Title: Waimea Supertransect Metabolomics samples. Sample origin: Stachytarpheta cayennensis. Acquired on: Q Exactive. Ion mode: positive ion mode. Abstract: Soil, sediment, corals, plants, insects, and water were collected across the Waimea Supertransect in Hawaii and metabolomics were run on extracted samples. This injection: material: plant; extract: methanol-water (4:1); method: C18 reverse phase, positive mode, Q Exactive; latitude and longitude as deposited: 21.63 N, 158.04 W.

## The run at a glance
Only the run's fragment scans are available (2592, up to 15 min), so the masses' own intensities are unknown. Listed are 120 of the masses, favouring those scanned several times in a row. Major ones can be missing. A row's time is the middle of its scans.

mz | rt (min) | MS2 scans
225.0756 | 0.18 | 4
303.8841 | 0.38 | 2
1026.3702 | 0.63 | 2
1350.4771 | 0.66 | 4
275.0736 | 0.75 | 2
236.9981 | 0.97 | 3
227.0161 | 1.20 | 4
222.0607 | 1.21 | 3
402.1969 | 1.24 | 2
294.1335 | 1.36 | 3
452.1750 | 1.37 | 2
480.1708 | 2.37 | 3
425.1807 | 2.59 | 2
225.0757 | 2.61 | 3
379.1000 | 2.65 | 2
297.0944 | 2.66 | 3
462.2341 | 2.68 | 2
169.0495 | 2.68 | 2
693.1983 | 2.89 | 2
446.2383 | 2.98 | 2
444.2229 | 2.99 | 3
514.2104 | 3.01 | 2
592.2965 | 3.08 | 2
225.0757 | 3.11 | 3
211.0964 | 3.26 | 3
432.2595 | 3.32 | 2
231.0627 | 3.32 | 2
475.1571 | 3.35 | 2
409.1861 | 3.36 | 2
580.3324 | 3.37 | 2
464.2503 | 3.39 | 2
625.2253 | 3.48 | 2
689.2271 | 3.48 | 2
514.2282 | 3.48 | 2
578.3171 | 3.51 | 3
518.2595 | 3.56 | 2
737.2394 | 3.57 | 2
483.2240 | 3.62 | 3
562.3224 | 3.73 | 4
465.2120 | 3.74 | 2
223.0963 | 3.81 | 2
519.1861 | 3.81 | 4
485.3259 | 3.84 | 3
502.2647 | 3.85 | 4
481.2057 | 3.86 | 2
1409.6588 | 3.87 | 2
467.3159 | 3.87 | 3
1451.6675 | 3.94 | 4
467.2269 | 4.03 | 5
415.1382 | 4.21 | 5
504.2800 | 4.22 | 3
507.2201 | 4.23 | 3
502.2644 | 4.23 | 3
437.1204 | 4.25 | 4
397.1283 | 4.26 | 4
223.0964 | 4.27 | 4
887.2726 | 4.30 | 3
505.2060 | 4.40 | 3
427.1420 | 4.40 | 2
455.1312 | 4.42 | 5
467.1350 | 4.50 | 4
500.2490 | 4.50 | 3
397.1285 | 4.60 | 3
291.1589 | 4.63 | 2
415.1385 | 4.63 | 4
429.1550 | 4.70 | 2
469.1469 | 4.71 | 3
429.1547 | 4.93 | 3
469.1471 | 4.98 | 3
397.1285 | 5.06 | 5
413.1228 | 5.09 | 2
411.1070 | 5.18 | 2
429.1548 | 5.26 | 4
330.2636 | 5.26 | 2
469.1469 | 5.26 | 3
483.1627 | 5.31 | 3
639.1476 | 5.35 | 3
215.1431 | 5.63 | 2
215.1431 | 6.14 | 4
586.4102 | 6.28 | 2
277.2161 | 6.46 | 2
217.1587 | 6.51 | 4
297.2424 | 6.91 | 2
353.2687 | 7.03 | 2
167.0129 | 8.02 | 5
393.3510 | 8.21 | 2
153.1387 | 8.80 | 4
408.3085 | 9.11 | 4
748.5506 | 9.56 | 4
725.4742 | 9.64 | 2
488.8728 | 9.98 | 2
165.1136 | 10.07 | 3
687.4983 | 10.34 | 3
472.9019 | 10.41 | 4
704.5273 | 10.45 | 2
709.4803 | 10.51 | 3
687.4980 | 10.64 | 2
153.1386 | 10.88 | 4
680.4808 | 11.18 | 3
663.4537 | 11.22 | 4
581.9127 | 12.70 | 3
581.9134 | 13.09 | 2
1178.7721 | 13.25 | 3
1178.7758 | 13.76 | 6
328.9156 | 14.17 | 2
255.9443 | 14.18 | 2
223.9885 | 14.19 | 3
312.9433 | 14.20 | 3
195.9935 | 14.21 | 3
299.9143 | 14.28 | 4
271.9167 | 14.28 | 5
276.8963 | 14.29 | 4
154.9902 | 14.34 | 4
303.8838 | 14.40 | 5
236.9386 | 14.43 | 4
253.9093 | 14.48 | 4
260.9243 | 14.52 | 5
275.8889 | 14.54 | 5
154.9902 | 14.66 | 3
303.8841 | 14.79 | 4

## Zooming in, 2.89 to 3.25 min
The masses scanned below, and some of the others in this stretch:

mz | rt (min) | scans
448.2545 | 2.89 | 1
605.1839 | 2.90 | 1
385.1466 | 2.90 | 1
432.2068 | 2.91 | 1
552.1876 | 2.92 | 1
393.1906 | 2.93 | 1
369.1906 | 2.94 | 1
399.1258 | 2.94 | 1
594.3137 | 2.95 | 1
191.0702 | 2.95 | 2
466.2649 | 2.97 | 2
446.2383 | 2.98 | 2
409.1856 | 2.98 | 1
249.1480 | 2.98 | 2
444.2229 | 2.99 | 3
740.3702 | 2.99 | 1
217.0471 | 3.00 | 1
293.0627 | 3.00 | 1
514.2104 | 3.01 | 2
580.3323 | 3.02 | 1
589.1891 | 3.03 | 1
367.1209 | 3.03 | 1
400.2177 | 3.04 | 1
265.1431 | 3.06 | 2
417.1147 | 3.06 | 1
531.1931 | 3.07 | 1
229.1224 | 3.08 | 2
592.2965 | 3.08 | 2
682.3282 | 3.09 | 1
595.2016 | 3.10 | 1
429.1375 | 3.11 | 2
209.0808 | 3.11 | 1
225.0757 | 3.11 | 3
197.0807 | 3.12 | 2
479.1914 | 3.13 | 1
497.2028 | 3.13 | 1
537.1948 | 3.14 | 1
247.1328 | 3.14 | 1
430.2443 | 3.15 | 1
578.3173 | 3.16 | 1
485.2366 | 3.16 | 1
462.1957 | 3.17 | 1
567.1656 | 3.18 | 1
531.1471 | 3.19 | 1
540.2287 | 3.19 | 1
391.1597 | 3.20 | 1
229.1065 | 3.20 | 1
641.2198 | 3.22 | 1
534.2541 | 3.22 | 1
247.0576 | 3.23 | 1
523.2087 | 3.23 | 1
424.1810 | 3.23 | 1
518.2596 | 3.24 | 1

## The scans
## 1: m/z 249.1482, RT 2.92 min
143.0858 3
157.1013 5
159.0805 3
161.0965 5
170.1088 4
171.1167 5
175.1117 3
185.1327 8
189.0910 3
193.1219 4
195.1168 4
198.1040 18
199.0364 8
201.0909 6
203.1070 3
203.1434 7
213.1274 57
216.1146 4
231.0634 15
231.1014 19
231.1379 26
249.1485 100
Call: Likely formula C15H20O3 ([M+H]+, ion C15H21O3+). Estimated probability 0.85. Class: Indanes.
Peak formulas, by exact mass:
249.1485 C15H21O3+ (precursor)
231.1379 C15H19O2+ (H2O lost)
213.1274 C15H17O+ (2 H2O lost)
203.1434 C14H19O+ (CH2O2 lost)
203.1070 C13H15O2+ (C2H6O lost)
201.0909 C13H13O2+
198.1040 C14H14O+•
195.1168 C15H15+ (3 H2O lost)
193.1219 C12H17O2+ (C3H4O lost)
189.0910 C12H13O2+ (C3H8O lost)
185.1327 C14H17+ (CH2O2 + H2O lost)
175.1117 C12H15O+ (C3H6O2 lost)
171.1167 C13H15+ (C2H6O3 lost)
161.0965 C11H13O+ (C4H8O2 lost)
159.0805 C11H11O+ (C4H10O2 lost)
157.1013 C12H13+ (C3H8O3 lost)
143.0858 C11H11+ (C4H10O3 lost)

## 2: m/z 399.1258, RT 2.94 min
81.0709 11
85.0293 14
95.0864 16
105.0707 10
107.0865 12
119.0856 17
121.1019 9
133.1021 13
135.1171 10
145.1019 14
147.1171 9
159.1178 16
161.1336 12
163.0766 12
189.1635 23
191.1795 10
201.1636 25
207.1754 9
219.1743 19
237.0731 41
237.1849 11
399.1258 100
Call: Likely formula C16H24O10 ([M+Na]+, ion C16H24NaO10+). This scan alone may not settle the call. Estimated probability 0.89.
Peak formulas, by exact mass:
399.1258 C16H24NaO10+ (precursor)
237.0731 C10H14NaO5+ (C6H10O5 lost)
163.0766 C10H11O2+
161.1336 C12H17+
159.1178 C12H15+
147.1171 C11H15+
145.1019 C11H13+
135.1171 C10H15+
133.1021 C10H13+
121.1019 C9H13+
119.0856 C9H11+
107.0865 C8H11+
105.0707 C8H9+
95.0864 C7H11+
85.0293 C4H5O2+
81.0709 C6H9+

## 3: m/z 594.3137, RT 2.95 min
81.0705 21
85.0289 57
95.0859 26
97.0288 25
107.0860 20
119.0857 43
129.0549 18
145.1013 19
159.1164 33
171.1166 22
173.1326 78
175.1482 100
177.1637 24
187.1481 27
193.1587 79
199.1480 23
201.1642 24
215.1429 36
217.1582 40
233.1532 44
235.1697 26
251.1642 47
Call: Small ions: 173.1326 C13H17+, 171.1166 C13H15+, 145.1013 C11H13+, 129.0549 C6H9O3+, 119.0857 C9H11+, 107.0860 C8H11+, 97.0288 C5H5O2+, 95.0859 C7H11+, 85.0289 C4H5O2+, 81.0705 C6H9+. No confident formula. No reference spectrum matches.

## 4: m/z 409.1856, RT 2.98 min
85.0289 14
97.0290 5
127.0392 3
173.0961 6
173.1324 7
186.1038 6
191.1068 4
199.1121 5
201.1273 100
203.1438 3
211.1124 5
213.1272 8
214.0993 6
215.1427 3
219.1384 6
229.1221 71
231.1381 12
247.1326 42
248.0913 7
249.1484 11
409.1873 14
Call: Ion formula C21H29O8+; adduct and structure open. Estimated probability 0.94.
Peak formulas, by exact mass:
409.1873 C21H29O8+ (precursor)
249.1484 C15H21O3+ (C6H8O5 lost)
247.1326 C15H19O3+ (C6H10O5 lost)
231.1381 C15H19O2+ (C6H10O6 lost)
229.1221 C15H17O2+ (C6H12O6 lost)
219.1384 C14H19O2+ (C7H10O6 lost)
213.1272 C15H17O+ (C6H12O7 lost)
211.1124 C15H15O+ (C6H14O7 lost)
201.1273 C14H17O+
199.1121 C14H15O+
191.1068 C12H15O2+
173.1324 C13H17+
173.0961 C12H13O+
97.0290 C5H5O2+
85.0289 C4H5O2+

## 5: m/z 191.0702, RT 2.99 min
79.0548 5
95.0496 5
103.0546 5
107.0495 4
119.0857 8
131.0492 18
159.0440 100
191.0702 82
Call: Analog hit: IsoFerulic acid | COc1ccc(C=CC(=O)O)cc1O | [M+H-H2O]+ | delta +14.0157 | +CH2. 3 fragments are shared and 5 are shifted. That gives C11H11O3+. The scaffold is a hypothesis.
Peak formulas, by exact mass:
191.0702 C11H11O3+ (precursor)
159.0440 C10H7O2+ (CH4O lost)
131.0492 C9H7O+ (C2H4O2 lost)
119.0857 C9H11+ (C2O3 lost)
103.0546 C8H7+ (C3H4O3 lost)

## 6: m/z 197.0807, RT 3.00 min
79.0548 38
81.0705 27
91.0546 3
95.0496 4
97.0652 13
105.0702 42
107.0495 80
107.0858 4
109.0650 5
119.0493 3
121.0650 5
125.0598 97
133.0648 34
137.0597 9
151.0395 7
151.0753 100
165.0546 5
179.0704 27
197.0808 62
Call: Ion formula C10H13O4+; adduct and structure open. Estimated probability 1.00.
Peak formulas, by exact mass:
197.0808 C10H13O4+ (precursor)
179.0704 C10H11O3+ (H2O lost)
165.0546 C9H9O3+ (CH4O lost)
151.0753 C9H11O2+ (CH2O2 lost)
151.0395 C8H7O3+ (C2H6O lost)
137.0597 C8H9O2+ (C2H4O2 lost)
133.0648 C9H9O+ (CH2O2 + H2O lost)
125.0598 C7H9O2+ (C3H4O2 lost)
121.0650 C8H9O+ (C2H4O3 lost)
109.0650 C7H9O+ (C3H4O3 lost)
107.0858 C8H11+ (C2H2O4 lost)
107.0495 C7H7O+ (C3H6O3 lost)
105.0702 C8H9+ (C2H4O4 lost)
97.0652 C6H9O+ (C4H4O3 lost)
95.0496 C6H7O+ (C4H6O3 lost)
81.0705 C6H9+ (C4H4O4 lost)
79.0548 C6H7+ (C4H6O4 lost)

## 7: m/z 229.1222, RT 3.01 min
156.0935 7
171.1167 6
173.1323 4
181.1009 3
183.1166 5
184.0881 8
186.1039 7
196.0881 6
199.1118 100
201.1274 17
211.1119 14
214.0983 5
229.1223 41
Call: Ion formula C15H17O2+; adduct and structure open. Possibly formed in the source. Estimated probability 1.00.
Peak formulas, by exact mass:
229.1223 C15H17O2+ (precursor)
211.1119 C15H15O+ (H2O lost)
201.1274 C14H17O+ (CO lost)
199.1118 C14H15O+ (CH2O lost)
183.1166 C14H15+ (CH2O2 lost)
173.1323 C13H17+ (C2O2 lost)
171.1167 C13H15+ (C2H2O2 lost)

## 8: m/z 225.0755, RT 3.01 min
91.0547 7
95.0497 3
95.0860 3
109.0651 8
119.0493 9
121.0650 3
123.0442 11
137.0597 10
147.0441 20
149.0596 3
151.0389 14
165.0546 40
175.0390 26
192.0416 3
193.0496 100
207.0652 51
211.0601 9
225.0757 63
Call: Ion formula C11H13O5+; adduct and structure open. Estimated probability 1.00.
Peak formulas, by exact mass:
225.0757 C11H13O5+ (precursor)
211.0601 C10H11O5+ (CH2 lost)
207.0652 C11H11O4+ (H2O lost)
193.0496 C10H9O4+ (CH4O lost)
175.0390 C10H7O3+
165.0546 C9H9O3+ (C2H4O2 lost)
151.0389 C8H7O3+ (C3H6O2 lost)
147.0441 C9H7O2+ (C2H6O3 lost)
137.0597 C8H9O2+ (C3H4O3 lost)
123.0442 C7H7O2+ (C4H6O3 lost)
119.0493 C8H7O+ (C3H6O4 lost)
109.0651 C7H9O+ (C4H4O4 lost)
91.0547 C7H7+ (C4H6O5 lost)

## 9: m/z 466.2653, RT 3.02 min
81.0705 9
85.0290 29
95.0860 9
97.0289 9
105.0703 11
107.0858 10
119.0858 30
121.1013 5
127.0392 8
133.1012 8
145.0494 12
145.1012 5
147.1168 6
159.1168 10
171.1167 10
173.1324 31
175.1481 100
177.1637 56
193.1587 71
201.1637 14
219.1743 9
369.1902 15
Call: Tentative composition C21H40NO10+. Estimated probability 0.59.
Peak formulas, by exact mass:
369.1902 C19H29O7+
219.1743 C15H23O+
201.1637 C15H21+
193.1587 C13H21O+
177.1637 C13H21+
175.1481 C13H19+
173.1324 C13H17+
171.1167 C13H15+
159.1168 C12H15+
147.1168 C11H15+
145.1012 C11H13+
145.0494 C6H9O4+
133.1012 C10H13+
127.0392 C6H7O3+
121.1013 C9H13+
119.0858 C9H11+
107.0858 C8H11+
105.0703 C8H9+
97.0289 C5H5O2+
95.0860 C7H11+
85.0290 C4H5O2+
81.0705 C6H9+

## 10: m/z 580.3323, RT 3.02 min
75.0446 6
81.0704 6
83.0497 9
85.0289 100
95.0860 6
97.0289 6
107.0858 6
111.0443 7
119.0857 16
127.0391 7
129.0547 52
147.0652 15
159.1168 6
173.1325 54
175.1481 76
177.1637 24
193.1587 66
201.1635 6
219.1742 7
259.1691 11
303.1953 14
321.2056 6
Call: Likely formula C27H46O12 ([M+NH4]+, ion C27H50NO12+). Estimated probability 0.99.
Peak formulas, by exact mass:
303.1953 C19H27O3+
259.1691 C17H23O2+
219.1742 C15H23O+
201.1635 C15H21+
193.1587 C13H21O+
177.1637 C13H21+
175.1481 C13H19+
173.1325 C13H17+
159.1168 C12H15+
147.0652 C6H11O4+
129.0547 C6H9O3+
127.0391 C6H7O3+
119.0857 C9H11+
111.0443 C6H7O2+
107.0858 C8H11+
97.0289 C5H5O2+
95.0860 C7H11+
85.0289 C4H5O2+
83.0497 C5H7O+
81.0704 C6H9+
75.0446 C3H7O2+

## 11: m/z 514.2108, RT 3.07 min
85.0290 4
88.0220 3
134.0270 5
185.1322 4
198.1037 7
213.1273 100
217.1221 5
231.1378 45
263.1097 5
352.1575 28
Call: Likely formula C24H35NO9S ([M+H]+, ion C24H36NO9S+). This scan alone may not settle the call. Estimated probability 0.80.
Peak formulas, by exact mass:
352.1575 C18H26NO4S+ (C6H10O5 lost)
263.1097 C15H19O2S+
231.1378 C15H19O2+
217.1221 C14H17O2+
213.1273 C15H17O+
185.1322 C14H17+
134.0270 C4H8NO2S+

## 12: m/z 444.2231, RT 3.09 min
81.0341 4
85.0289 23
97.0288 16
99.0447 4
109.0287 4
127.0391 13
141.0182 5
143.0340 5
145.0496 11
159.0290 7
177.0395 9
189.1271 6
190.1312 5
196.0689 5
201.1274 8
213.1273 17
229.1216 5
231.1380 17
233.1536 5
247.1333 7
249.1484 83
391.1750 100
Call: Likely formula C21H30O9 ([M+NH4]+, ion C21H34NO9+). Estimated probability 0.77.
Peak formulas, by exact mass:
391.1750 C21H27O7+ (2 H2O + NH3 lost)
249.1484 C15H21O3+ (C6H13NO6 lost)
247.1333 C15H19O3+ (C6H15NO6 lost)
233.1536 C15H21O2+
231.1380 C15H19O2+
213.1273 C15H17O+
201.1274 C14H17O+
189.1271 C13H17O+
177.0395 C6H9O6+
159.0290 C6H7O5+
145.0496 C6H9O4+
143.0340 C6H7O4+
141.0182 C6H5O4+
127.0391 C6H7O3+
109.0287 C6H5O2+
99.0447 C5H7O2+
97.0288 C5H5O2+
85.0289 C4H5O2+
81.0341 C5H5O+

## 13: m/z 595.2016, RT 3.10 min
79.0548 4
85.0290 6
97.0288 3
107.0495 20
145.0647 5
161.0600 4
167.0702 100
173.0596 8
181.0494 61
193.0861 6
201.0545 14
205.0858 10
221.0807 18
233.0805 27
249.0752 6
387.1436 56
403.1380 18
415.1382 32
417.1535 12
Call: Ion formula C28H35O14+; adduct and structure open. Estimated probability 1.00.
Peak formulas, by exact mass:
415.1382 C22H23O8+ (C6H12O6 lost)
403.1380 C21H23O8+ (C7H12O6 lost)
387.1436 C21H23O7+
249.0752 C13H13O5+
233.0805 C13H13O4+
221.0807 C12H13O4+
205.0858 C12H13O3+
201.0545 C12H9O3+
193.0861 C11H13O3+
181.0494 C9H9O4+
173.0596 C11H9O2+
167.0702 C9H11O3+
145.0647 C10H9O+
107.0495 C7H7O+
85.0290 C4H5O2+

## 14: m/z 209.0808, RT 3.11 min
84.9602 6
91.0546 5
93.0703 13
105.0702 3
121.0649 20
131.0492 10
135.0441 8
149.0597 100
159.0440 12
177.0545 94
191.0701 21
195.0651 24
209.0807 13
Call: Ion formula C11H13O4+; adduct and structure open. Estimated probability 1.00.
Peak formulas, by exact mass:
209.0807 C11H13O4+ (precursor)
195.0651 C10H11O4+ (CH2 lost)
191.0701 C11H11O3+ (H2O lost)
177.0545 C10H9O3+ (CH4O lost)
159.0440 C10H7O2+
149.0597 C9H9O2+ (C2H4O2 lost)
135.0441 C8H7O2+ (C3H6O2 lost)
131.0492 C9H7O+ (C2H6O3 lost)
121.0649 C8H9O+ (C3H4O3 lost)
93.0703 C7H9+ (C4H4O4 lost)
91.0546 C7H7+ (C4H6O4 lost)

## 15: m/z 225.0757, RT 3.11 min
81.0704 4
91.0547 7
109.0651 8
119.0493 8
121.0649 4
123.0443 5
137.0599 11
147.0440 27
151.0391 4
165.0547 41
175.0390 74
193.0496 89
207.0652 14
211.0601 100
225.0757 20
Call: Ion formula C11H13O5+; adduct and structure open. Estimated probability 1.00.
Peak formulas, by exact mass:
225.0757 C11H13O5+ (precursor)
211.0601 C10H11O5+ (CH2 lost)
207.0652 C11H11O4+ (H2O lost)
193.0496 C10H9O4+ (CH4O lost)
175.0390 C10H7O3+
165.0547 C9H9O3+ (C2H4O2 lost)
147.0440 C9H7O2+ (C2H6O3 lost)
137.0599 C8H9O2+ (C3H4O3 lost)
123.0443 C7H7O2+ (C4H6O3 lost)
119.0493 C8H7O+ (C3H6O4 lost)
109.0651 C7H9O+ (C4H4O4 lost)
91.0547 C7H7+ (C4H6O5 lost)
81.0704 C6H9+ (C5H4O5 lost)

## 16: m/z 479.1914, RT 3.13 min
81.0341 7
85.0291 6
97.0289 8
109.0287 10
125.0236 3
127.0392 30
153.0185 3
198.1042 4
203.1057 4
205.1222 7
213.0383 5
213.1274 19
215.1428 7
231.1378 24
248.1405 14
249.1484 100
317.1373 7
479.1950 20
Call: Tentative composition C24H31O10+. Estimated probability 0.75.
Peak formulas, by exact mass:
479.1950 C24H31O10+ (precursor)
249.1484 C15H21O3+
248.1405 C15H20O3+•
231.1378 C15H19O2+
215.1428 C15H19O+
213.1274 C15H17O+
205.1222 C13H17O2+
127.0392 C6H7O3+
109.0287 C6H5O2+
97.0289 C5H5O2+
85.0291 C4H5O2+
81.0341 C5H5O+

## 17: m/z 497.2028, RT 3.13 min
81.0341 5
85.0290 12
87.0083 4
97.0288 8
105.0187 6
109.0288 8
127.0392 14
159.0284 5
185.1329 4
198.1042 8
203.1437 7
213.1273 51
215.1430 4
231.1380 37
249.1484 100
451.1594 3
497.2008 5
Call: Likely formula C24H32O11 ([M+H]+, ion C24H33O11+). Estimated probability 0.75.
Peak formulas, by exact mass:
497.2008 C24H33O11+ (precursor)
249.1484 C15H21O3+
231.1380 C15H19O2+
215.1430 C15H19O+
213.1273 C15H17O+
203.1437 C14H19O+
159.0284 C6H7O5+
127.0392 C6H7O3+
109.0288 C6H5O2+
105.0187 C3H5O4+
97.0288 C5H5O2+
87.0083 C3H3O3+
85.0290 C4H5O2+
81.0341 C5H5O+

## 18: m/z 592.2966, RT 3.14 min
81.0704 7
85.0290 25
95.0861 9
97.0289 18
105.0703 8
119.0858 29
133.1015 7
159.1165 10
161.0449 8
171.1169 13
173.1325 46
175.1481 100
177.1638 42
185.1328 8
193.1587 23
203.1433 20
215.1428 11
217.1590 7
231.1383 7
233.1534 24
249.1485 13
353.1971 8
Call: Tentative composition C27H46NO13+. Estimated probability 0.53.
Peak formulas, by exact mass:
353.1971 C19H29O6+
249.1485 C15H21O3+
233.1534 C15H21O2+
231.1383 C15H19O2+
217.1590 C15H21O+
215.1428 C15H19O+
203.1433 C14H19O+
193.1587 C13H21O+
185.1328 C14H17+
177.1638 C13H21+
175.1481 C13H19+
173.1325 C13H17+
171.1169 C13H15+
161.0449 C6H9O5+
159.1165 C12H15+
133.1015 C10H13+
119.0858 C9H11+
105.0703 C8H9+
97.0289 C5H5O2+
95.0861 C7H11+
85.0290 C4H5O2+
81.0704 C6H9+

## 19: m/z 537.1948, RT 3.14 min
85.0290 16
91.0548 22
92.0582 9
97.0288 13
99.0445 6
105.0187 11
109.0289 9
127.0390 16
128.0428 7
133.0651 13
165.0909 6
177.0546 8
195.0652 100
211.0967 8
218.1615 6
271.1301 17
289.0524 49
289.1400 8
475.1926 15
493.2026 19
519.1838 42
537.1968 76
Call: Small ions: 127.0390 C6H7O3+, 109.0289 C6H5O2+, 105.0187 C3H5O4+, 99.0445 C5H7O2+, 97.0288 C5H5O2+, 91.0548 C7H7+, 85.0290 C4H5O2+. Possible markers: 91.0548 (benzyl or tropylium). No confident formula. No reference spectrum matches.

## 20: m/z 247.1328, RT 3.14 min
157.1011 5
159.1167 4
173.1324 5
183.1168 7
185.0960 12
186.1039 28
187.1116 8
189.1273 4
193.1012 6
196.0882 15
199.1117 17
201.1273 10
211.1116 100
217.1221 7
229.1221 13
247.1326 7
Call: Ion formula C15H19O3+; adduct and structure open. Estimated probability 1.00.
Peak formulas, by exact mass:
247.1326 C15H19O3+ (precursor)
229.1221 C15H17O2+ (H2O lost)
217.1221 C14H17O2+ (CH2O lost)
211.1116 C15H15O+ (2 H2O lost)
201.1273 C14H17O+ (CH2O2 lost)
199.1117 C14H15O+ (CH4O2 lost)
196.0882 C14H12O+•
193.1012 C15H13+ (3 H2O lost)
189.1273 C13H17O+ (C2H2O2 lost)
187.1116 C13H15O+ (C2H4O2 lost)
186.1039 C13H14O+•
185.0960 C13H13O+ (C2H6O2 lost)
183.1168 C14H15+ (CH2O2 + H2O lost)
173.1324 C13H17+ (C2H2O3 lost)
157.1011 C12H13+ (C3H6O3 lost)

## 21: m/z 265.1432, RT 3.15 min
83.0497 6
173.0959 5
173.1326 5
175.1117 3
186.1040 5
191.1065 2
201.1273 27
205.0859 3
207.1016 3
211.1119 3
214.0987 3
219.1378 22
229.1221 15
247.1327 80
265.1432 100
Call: Ion formula C15H21O4+; adduct and structure open. Estimated probability 1.00.
Peak formulas, by exact mass:
265.1432 C15H21O4+ (precursor)
247.1327 C15H19O3+ (H2O lost)
229.1221 C15H17O2+ (2 H2O lost)
219.1378 C14H19O2+ (CH2O2 lost)
211.1119 C15H15O+ (3 H2O lost)
205.0859 C12H13O3+ (C3H8O lost)
201.1273 C14H17O+ (CH2O2 + H2O lost)
175.1117 C12H15O+ (C3H6O3 lost)
173.1326 C13H17+ (C2H4O4 lost)
173.0959 C12H13O+ (C3H8O3 lost)
83.0497 C5H7O+ (C10H14O3 lost)

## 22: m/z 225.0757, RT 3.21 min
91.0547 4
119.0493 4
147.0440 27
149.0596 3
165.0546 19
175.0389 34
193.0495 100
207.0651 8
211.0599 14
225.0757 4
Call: Likely formula C11H12O5 ([M+H]+, ion C11H13O5+). Estimated probability 0.84.
Chance of each structure for C11H12O5 [M+H]+:
COC1OC(=O)c2c(O)c(C)c(O)c(C)c21 (in silico): 0.07
COC(=O)C1=COC2OCC34OC3CC1C24: 0.06
COC(=O)c1c(C)cc(=O)c(O)c(O)c1C: 0.04
something else: 0.83
Peak formulas, by exact mass:
225.0757 C11H13O5+ (precursor)
211.0599 C10H11O5+ (CH2 lost)
207.0651 C11H11O4+ (H2O lost)
193.0495 C10H9O4+ (CH4O lost)
175.0389 C10H7O3+
165.0546 C9H9O3+ (C2H4O2 lost)
147.0440 C9H7O2+ (C2H6O3 lost)

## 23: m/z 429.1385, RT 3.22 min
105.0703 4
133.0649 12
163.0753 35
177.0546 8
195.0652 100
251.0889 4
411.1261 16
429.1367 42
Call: Likely formula C17H26O11 ([M+Na]+, ion C17H26NaO11+). This scan alone may not settle the call. Estimated probability 0.81.
Chance of each structure for C17H26O11 [M+Na]+:
Ipolamiide, COC(=O)C1=COC(OC2OC(CO)C(O)C(O)C2O)C2C(C)(O)CCC12O: 0.12
Shanzhiside methyl ester, COC(=O)C1=COC(OC2OC(CO)C(O)C(O)C2O)C2C1C(O)CC2(C)O: 0.03
COC(=O)C1=COC(OC2OC(CO)C(O)C(O)C2O)C2C(C)C(O)CC12O: 0.03
something else: 0.82
Peak formulas, by exact mass:
429.1367 C17H26NaO11+ (precursor)
411.1261 C17H24NaO10+ (H2O lost)
195.0652 C10H11O4+
177.0546 C10H9O3+
163.0753 C10H11O2+
133.0649 C9H9O+
105.0703 C8H9+

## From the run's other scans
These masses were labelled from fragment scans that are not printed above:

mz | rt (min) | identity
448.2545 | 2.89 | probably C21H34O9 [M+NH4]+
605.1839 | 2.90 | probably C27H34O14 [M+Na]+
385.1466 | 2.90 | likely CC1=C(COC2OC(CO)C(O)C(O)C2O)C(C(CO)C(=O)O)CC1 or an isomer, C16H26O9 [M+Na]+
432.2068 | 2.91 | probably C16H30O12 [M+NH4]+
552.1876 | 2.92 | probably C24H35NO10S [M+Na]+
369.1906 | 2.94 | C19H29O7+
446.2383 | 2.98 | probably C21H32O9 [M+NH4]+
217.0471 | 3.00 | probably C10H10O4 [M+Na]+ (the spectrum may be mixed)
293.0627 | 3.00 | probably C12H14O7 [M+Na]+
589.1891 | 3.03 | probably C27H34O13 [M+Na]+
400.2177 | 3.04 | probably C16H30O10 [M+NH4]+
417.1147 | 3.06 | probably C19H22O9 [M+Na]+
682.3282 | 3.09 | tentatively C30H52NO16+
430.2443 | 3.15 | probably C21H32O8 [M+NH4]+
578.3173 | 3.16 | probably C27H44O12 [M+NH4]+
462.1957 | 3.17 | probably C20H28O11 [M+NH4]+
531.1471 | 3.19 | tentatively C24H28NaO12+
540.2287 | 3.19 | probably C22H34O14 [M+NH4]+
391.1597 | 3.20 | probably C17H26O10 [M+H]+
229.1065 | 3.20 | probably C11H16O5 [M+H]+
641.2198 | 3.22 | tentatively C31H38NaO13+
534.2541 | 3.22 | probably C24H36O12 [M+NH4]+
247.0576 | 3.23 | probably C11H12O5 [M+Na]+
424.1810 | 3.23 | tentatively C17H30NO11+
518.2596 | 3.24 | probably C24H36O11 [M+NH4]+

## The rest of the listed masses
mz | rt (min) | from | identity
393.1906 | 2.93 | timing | probably [M+H-2H2O]+ of the molecule that gives 446.2383 (C21H32O9)
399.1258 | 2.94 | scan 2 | probably C16H24O10 [M+Na]+
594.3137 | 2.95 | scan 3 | unassigned
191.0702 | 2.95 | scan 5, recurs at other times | C11H11O3+ (perhaps background, or a peak's tail)
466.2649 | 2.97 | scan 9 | tentatively C21H40NO10+
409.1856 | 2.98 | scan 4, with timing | probably [M+H-H2O]+ of the molecule that gives 444.2229 (C21H30O9)
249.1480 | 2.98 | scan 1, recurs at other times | probably C15H20O3 [M+H]+ (perhaps background, or a peak's tail)
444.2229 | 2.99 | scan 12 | probably C21H30O9 [M+NH4]+
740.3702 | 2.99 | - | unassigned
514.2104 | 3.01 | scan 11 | probably C24H35NO9S [M+H]+
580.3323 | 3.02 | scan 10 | probably C27H46O12 [M+NH4]+
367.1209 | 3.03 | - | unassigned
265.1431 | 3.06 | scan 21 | C15H21O4+
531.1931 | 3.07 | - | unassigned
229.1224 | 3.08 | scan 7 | C15H17O2+
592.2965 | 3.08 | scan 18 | tentatively C27H46NO13+
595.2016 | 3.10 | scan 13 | C28H35O14+
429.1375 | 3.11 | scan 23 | probably C17H26O11 [M+Na]+
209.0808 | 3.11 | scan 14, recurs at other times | C11H13O4+ (perhaps background, or a peak's tail)
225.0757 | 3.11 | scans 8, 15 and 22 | probably C11H12O5 [M+H]+
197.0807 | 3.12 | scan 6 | C10H13O4+
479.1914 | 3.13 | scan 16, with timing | probably [M+H-H2O]+ of the molecule that gives 497.2028 (C24H32O11)
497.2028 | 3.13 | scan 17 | probably C24H32O11 [M+H]+
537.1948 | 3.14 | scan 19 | unassigned
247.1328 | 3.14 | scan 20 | C15H19O3+
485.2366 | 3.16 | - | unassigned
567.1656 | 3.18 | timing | probably [M+2Na-H]+ of the molecule that gives 540.2287 (C22H34O14)
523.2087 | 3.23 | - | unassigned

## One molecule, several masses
- At 2.98 min, 2 masses probably come from one molecule, C21H32O9: 446.2383 [M+NH4]+ and 393.1906 [M+H-2H2O]+.
- At 2.99 min, 2 masses probably come from one molecule, C21H30O9: 444.2229 [M+NH4]+ and 409.1856 [M+H-H2O]+.
- At 3.13 min, 2 masses probably come from one molecule, C24H32O11: 497.2028 [M+H]+ and 479.1914 [M+H-H2O]+.
- At 3.19 min, 2 masses probably come from one molecule, C22H34O14: 540.2287 [M+NH4]+ and 567.1656 [M+2Na-H]+.